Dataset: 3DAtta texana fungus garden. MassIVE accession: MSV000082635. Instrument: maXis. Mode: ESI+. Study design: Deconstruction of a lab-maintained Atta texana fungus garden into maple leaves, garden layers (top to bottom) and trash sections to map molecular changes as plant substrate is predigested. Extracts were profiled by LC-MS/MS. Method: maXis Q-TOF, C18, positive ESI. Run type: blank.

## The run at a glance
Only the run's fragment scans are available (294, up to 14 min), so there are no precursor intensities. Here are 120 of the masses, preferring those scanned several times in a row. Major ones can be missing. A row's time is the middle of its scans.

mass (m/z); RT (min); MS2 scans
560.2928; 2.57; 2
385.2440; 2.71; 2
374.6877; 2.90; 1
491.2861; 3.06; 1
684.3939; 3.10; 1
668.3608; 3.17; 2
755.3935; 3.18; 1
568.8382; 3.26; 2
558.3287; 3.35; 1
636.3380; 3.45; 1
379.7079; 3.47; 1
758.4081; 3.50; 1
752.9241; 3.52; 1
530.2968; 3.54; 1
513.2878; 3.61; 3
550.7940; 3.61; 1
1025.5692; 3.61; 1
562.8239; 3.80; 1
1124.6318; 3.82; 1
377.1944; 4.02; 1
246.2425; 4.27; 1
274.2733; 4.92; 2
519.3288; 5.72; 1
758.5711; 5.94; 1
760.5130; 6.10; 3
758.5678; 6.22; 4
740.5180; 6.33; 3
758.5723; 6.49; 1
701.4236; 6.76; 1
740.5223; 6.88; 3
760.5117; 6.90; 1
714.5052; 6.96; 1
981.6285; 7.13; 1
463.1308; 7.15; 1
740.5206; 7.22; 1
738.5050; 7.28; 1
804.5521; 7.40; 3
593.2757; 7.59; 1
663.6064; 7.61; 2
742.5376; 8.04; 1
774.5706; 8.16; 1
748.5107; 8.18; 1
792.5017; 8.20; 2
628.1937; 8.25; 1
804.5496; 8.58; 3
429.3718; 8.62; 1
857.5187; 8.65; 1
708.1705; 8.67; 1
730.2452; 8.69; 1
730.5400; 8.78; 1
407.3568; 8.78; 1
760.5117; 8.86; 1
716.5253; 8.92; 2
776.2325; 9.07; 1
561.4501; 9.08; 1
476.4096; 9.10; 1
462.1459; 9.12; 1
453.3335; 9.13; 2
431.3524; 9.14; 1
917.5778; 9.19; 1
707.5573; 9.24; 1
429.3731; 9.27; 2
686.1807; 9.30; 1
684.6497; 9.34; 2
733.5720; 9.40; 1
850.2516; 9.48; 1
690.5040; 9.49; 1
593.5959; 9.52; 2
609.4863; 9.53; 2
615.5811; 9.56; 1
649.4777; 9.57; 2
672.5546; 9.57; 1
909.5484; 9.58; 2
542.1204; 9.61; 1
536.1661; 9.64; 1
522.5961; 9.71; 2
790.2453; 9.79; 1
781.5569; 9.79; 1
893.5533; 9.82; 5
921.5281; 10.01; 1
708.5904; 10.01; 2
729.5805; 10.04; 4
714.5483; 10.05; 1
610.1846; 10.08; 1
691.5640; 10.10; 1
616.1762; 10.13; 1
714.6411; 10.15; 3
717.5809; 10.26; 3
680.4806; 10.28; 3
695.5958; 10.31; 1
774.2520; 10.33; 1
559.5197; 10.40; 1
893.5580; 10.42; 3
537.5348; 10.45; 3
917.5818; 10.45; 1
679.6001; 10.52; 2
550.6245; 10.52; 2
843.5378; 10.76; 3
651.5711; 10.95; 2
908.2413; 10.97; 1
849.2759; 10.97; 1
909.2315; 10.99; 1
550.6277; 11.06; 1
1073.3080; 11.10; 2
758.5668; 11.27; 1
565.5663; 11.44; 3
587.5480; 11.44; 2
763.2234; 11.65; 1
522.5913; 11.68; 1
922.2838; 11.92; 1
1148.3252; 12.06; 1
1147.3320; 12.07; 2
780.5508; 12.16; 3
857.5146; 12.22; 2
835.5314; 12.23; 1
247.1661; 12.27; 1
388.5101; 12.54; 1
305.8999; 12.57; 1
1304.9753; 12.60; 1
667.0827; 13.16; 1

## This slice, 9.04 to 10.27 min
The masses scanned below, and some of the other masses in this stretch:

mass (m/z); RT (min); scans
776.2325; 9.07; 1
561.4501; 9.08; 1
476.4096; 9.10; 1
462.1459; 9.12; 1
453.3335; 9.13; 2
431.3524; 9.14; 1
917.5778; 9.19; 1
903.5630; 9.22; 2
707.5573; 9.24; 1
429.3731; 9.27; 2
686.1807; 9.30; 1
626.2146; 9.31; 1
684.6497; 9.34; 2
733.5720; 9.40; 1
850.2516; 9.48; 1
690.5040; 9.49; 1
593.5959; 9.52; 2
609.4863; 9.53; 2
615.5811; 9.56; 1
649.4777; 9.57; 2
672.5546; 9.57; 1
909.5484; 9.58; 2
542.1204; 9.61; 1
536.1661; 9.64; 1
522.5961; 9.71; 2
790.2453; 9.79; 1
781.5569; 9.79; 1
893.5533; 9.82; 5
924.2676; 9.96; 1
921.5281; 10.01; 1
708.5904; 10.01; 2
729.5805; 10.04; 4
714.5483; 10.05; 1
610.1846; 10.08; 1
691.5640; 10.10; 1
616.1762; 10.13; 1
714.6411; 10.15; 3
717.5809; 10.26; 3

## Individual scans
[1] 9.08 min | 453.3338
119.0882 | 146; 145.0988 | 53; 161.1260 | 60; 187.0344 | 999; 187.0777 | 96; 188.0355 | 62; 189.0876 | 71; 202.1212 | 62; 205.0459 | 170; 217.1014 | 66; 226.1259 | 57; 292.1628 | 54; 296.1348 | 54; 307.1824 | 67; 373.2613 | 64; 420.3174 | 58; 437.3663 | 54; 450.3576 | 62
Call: Best ion formula, uncertain: C28H46NaO3+. Another ion of the same compound would help confirm this. Some main peaks are unassigned, so the spectrum may be mixed.

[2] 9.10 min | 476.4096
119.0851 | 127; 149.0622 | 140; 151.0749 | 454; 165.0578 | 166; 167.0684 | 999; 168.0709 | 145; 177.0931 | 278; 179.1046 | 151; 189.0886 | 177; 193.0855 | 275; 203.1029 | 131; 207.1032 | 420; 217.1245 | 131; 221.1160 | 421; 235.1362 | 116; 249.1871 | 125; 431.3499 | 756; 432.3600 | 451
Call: Best ion formula, uncertain: C30H54NO3+.

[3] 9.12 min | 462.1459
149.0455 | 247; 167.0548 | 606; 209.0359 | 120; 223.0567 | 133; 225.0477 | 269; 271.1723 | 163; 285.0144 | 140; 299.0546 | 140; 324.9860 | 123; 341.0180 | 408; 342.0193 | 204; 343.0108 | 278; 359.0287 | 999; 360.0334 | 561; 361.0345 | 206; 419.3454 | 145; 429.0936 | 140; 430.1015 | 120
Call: Reads as siloxane background ion. This scan alone may not settle the call.

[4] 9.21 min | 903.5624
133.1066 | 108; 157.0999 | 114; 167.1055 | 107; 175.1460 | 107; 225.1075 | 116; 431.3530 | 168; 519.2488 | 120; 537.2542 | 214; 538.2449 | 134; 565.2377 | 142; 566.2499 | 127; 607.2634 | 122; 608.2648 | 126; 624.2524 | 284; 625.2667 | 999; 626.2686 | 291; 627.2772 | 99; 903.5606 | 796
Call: Best ion formula, uncertain: C55H75N4O7+. Likely class: Tetrapyrroles and derivatives.
Annotated peaks:
157.0999 C12H13+
167.1055 C10H15O2+
225.1075 C7H17N2O6+
431.3530 C28H47O3+
519.2488 C30H35N2O6+
538.2449 C33H34N2O5+•
566.2499 C35H36NO6+
607.2634 C36H37N3O6+•
608.2648 C37H38NO7+
625.2667 C35H37N4O7+
627.2772 C35H39N4O7+
903.5606 C55H75N4O7+ (precursor)
Chance of each structure for C55H74N4O7 [M+H]+:
C=Cc1c(C)c2cc3nc(c4c5nc(cc6[nH]c(cc1[nH]2)c(C)c6CC)C(C)=C5C(=O)OC4(O)C(=O)OC)C(CCC(=O)OCC=C(C)CCCC(C)CCCC(C)CCCC(C)C)C3C (13%)
none of these (87%)

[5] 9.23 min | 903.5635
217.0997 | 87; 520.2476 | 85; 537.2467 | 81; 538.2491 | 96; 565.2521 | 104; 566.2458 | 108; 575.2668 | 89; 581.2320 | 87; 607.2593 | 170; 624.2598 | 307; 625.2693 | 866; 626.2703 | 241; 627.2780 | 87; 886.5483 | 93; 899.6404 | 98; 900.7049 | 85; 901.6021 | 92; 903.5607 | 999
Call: Best ion formula, uncertain: C55H75N4O7+. The call may need more than this one scan.

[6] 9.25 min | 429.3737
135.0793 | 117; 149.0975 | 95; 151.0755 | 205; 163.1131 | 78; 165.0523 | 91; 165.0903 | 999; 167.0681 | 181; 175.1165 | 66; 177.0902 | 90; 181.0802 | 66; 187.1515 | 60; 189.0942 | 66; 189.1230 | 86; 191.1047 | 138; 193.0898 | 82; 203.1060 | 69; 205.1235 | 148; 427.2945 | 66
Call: Best ion formula, uncertain: C29H49O2+.
Annotated peaks:
135.0793 C9H11O+
151.0755 C9H11O2+
165.0903 C10H13O2+
177.0902 C11H13O2+
203.1060 C13H15O2+

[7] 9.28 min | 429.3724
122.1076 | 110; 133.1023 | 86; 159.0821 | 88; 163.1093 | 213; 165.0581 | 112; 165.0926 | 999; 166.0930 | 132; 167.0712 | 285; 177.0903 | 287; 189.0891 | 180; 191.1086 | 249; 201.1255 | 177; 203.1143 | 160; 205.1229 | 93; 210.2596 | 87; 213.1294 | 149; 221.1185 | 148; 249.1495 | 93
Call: Composition C29H49O2+; not identified further.

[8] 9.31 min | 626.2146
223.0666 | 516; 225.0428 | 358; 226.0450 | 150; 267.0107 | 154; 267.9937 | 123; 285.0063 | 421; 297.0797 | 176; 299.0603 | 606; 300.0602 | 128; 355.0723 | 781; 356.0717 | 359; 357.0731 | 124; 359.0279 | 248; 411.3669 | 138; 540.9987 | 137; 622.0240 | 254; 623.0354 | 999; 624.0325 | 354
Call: Reads as siloxane background ion.

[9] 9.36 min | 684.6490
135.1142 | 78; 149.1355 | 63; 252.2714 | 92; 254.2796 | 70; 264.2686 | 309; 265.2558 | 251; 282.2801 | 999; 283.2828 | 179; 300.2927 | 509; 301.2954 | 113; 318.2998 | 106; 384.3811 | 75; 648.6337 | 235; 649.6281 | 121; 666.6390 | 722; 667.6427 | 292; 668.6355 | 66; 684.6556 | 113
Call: Best ion formula, uncertain: C42H86NO5+. The call may need more than this one scan.
Annotated peaks:
264.2686 C18H34N+
282.2801 C18H36NO+
318.2998 C18H40NO3+
384.3811 C24H50NO2+
666.6390 C42H84NO4+ (loss of H2O)
684.6556 C42H86NO5+ (precursor)

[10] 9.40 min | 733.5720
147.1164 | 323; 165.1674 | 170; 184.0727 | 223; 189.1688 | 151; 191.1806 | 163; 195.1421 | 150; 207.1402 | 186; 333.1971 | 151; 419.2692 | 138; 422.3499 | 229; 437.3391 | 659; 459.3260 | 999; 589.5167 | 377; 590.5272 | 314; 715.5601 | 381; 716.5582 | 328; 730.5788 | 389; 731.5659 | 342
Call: Precursor loses H2O to 715.5601. Small ions: 147.1164 C11H15+. No confident formula. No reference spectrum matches.

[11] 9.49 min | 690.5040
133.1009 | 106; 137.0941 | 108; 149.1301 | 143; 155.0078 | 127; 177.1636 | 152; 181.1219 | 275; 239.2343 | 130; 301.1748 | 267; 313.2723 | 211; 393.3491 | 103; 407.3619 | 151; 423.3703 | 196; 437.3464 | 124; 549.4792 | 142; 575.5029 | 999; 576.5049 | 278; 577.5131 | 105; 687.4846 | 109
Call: Best ion formula, uncertain: C37H73NO8P+. Likely class: Glycerophospholipids.
Annotated peaks:
133.1009 C10H13+
177.1636 C13H21+
181.1219 C11H17O2+
313.2723 C19H37O3+
393.3491 C22H50O3P+
407.3619 C23H52O3P+

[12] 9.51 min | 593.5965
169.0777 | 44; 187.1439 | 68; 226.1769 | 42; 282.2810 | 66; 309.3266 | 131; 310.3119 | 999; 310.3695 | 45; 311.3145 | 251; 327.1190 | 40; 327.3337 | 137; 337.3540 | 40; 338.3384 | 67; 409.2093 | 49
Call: [M+H]+ of C38H76N2O2; a weak lead is CCCCCCCCCCCCCCCCCC(=O)NCCNC(=O)CCCCCCCCCCCCCCCCC or something close to it. Likely class: Fatty Acyls. This scan alone may not settle the call.
Annotated peaks:
187.1439 C9H19N2O2+
309.3266 C20H41N2+
310.3119 C20H40NO+

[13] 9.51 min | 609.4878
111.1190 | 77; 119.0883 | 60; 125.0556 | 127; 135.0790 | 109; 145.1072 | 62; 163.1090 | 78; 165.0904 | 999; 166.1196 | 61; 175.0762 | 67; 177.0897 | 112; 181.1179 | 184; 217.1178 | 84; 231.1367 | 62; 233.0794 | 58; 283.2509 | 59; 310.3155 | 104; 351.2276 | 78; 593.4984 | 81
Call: Best ion formula, uncertain: C40H65O4+.
Annotated peaks:
165.0904 C10H13O2+
175.0762 C11H11O2+
177.0897 C11H13O2+
231.1367 C15H19O2+
233.0794 C13H13O4+

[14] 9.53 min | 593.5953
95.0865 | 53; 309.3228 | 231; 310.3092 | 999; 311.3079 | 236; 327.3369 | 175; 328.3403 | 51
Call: Best ion formula, uncertain: C38H77N2O2+. The call may need more than this one scan.
Annotated peaks:
310.3092 C20H40NO+
327.3369 C20H43N2O+
Chance of each structure for C38H76N2O2 [M+H]+:
CCCCCCCCCCCCCCCCCC(=O)NCCNC(=O)CCCCCCCCCCCCCCCCC (45%)
N-(2-aminoethyl)-N-octadecanoyloctadecanamide, CCCCCCCCCCCCCCCCCC(=O)N(CCN)C(=O)CCCCCCCCCCCCCCCCC (3%)
none of these (52%)

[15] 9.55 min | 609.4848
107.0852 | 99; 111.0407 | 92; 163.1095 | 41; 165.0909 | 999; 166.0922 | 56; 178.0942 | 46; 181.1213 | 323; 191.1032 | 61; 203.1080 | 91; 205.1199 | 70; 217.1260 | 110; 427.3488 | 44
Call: Best ion formula, uncertain: C40H65O4+. This scan alone may not settle the call.
Annotated peaks:
107.0852 C8H11+
165.0909 C10H13O2+
181.1213 C11H17O2+

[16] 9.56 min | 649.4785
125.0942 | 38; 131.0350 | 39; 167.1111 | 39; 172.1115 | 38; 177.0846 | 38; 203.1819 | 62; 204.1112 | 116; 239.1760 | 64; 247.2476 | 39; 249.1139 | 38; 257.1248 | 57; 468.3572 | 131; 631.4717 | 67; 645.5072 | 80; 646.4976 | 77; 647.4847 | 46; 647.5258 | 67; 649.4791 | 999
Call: Small ions: 172.1115 C12H14N+. No confident formula. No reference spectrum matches.

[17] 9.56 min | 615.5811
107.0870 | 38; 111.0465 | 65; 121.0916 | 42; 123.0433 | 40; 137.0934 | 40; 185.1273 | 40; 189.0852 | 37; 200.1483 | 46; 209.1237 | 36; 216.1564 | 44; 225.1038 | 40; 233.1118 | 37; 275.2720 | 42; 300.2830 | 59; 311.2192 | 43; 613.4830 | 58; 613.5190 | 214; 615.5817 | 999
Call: Elutes with scan 12, and the two masses fit one molecule, C38H76N2O2, as [M+H]+ there and [M+Na]+ here. The ion is then C38H76N2NaO2+.

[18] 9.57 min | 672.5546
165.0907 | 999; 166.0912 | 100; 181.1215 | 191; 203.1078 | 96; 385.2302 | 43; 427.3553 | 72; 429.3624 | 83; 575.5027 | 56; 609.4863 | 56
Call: Best ion formula, uncertain: C42H74NO5+. This scan alone may not settle the call.
Annotated peaks:
165.0907 C10H13O2+
181.1215 C11H17O2+
427.3553 C29H47O2+
575.5027 C37H67O4+ (loss of C5H7NO)
609.4863 C40H65O4+

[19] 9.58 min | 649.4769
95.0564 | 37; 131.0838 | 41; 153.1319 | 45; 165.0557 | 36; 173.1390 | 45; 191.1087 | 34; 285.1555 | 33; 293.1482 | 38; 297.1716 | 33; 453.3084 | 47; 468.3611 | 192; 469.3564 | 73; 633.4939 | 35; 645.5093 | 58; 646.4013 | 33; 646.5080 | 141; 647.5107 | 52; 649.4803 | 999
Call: Small ions: 173.1390 C7H17N4O+. No confident formula. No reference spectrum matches.

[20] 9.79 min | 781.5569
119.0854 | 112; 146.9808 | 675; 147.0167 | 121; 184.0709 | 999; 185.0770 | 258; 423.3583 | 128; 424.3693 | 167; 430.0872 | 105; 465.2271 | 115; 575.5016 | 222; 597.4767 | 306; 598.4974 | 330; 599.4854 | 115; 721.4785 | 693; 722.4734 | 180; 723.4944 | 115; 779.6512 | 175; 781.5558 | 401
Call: Small ions: 119.0854 C9H11+. No confident formula. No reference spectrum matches.

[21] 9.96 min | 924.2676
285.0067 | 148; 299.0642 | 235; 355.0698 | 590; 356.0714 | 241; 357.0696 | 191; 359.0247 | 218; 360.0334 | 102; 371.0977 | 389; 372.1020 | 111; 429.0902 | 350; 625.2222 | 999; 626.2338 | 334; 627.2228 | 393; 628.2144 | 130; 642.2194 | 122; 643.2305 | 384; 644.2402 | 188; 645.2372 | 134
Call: Reads as siloxane background ion. This scan alone may not settle the call.

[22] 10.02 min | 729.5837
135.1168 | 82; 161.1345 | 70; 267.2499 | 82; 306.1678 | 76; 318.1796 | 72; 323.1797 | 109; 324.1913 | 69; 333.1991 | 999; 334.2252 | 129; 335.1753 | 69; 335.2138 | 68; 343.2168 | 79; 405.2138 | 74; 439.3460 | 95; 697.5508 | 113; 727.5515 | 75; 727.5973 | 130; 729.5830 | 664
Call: Small ions: 135.1168 C10H15+. No confident formula. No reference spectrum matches.

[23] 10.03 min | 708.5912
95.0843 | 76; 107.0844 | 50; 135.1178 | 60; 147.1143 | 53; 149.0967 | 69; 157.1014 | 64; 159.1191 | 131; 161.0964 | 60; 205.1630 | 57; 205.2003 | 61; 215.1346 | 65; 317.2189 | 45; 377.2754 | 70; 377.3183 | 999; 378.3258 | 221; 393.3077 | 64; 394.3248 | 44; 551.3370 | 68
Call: Small ions: 157.1014 C12H13+, 149.0967 C10H13O+. No confident formula. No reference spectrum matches.

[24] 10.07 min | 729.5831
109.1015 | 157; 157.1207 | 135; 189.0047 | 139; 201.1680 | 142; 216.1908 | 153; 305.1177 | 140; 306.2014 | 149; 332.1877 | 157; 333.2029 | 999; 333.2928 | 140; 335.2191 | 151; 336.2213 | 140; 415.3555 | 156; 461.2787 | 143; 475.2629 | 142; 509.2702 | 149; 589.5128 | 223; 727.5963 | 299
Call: Small ions: 109.1015 C8H13+. No confident formula. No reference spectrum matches.

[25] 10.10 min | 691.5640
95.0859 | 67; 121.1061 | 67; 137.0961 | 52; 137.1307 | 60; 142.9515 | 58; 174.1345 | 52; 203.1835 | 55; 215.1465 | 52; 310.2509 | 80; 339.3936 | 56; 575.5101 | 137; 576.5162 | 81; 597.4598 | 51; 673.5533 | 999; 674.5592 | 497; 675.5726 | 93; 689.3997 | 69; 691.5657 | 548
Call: Best ion formula, uncertain: C46H75O4+.
Annotated peaks:
95.0859 C7H11+
137.0961 C9H13O+
673.5533 C46H73O3+ (loss of H2O)
691.5657 C46H75O4+ (precursor)

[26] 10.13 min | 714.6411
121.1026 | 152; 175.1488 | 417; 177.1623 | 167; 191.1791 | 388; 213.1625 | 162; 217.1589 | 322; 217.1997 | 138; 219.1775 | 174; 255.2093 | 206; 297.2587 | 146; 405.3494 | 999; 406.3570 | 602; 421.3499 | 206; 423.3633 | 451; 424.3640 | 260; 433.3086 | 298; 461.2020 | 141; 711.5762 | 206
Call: C46H84NO4+; most likely C46H80O4 as [M+NH4]+. No structure assigned. Some main peaks are unassigned, so the spectrum may be mixed.

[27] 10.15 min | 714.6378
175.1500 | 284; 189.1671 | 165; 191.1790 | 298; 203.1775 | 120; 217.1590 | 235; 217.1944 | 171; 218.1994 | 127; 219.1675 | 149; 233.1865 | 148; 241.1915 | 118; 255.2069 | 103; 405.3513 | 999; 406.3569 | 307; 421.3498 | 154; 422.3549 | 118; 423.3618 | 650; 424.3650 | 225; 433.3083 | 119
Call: No confident formula. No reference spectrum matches.

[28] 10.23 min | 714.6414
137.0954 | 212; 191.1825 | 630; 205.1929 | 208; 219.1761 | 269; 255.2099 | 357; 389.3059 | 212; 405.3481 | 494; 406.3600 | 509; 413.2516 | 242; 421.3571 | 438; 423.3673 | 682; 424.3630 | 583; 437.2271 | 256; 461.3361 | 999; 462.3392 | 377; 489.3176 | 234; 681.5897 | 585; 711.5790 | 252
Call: Best ion formula, uncertain: C46H84NO4+. This scan alone may not settle the call. Some main peaks are unassigned, so the spectrum may be mixed.

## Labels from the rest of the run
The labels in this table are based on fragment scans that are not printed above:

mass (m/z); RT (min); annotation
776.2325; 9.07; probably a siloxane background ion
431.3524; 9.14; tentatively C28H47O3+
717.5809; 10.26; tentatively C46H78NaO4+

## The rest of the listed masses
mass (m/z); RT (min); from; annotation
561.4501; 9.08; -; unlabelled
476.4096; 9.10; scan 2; tentatively C30H54NO3+
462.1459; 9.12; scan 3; probably a siloxane background ion
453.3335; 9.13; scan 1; tentatively C28H46NaO3+ (the spectrum may be mixed)
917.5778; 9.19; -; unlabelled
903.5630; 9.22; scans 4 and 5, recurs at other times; tentatively C55H75N4O7+ (perhaps background, or a peak's tail)
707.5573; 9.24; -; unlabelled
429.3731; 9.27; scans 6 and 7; tentatively C29H49O2+
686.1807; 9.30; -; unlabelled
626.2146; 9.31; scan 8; probably a siloxane background ion
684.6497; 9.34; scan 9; tentatively C42H86NO5+
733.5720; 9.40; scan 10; unlabelled
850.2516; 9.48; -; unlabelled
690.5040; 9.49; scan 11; tentatively C37H73NO8P+
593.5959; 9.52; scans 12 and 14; tentatively CCCCCCCCCCCCCCCCCC(=O)NCCNC(=O)CCCCCCCCCCCCCCCCC or an isomer, C38H76N2O2 [M+H]+, usually a lab contaminant
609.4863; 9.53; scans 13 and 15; tentatively C40H65O4+
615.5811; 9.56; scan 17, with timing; probably [M+Na]+ of the molecule that gives 593.5959 (C38H76N2O2), usually a lab contaminant
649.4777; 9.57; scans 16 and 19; unlabelled
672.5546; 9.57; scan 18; tentatively C42H74NO5+
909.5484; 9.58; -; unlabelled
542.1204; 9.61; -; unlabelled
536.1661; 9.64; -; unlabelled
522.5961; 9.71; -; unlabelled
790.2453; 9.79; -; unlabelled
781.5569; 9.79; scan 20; unlabelled
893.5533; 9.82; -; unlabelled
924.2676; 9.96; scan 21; probably a siloxane background ion
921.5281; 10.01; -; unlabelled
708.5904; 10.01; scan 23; unlabelled
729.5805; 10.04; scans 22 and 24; unlabelled
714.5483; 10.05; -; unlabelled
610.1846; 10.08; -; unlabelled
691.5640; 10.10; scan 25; tentatively C46H75O4+
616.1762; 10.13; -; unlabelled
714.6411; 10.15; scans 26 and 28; probably C46H80O4 [M+NH4]+ (the spectrum may be mixed)

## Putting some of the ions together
- At 9.52 min, 2 masses probably come from one molecule, tentatively CCCCCCCCCCCCCCCCCC(=O)NCCNC(=O)CCCCCCCCCCCCCCCCC or an isomer (C38H76N2O2), usually a lab contaminant: 593.5959 [M+H]+ and 615.5811 [M+Na]+.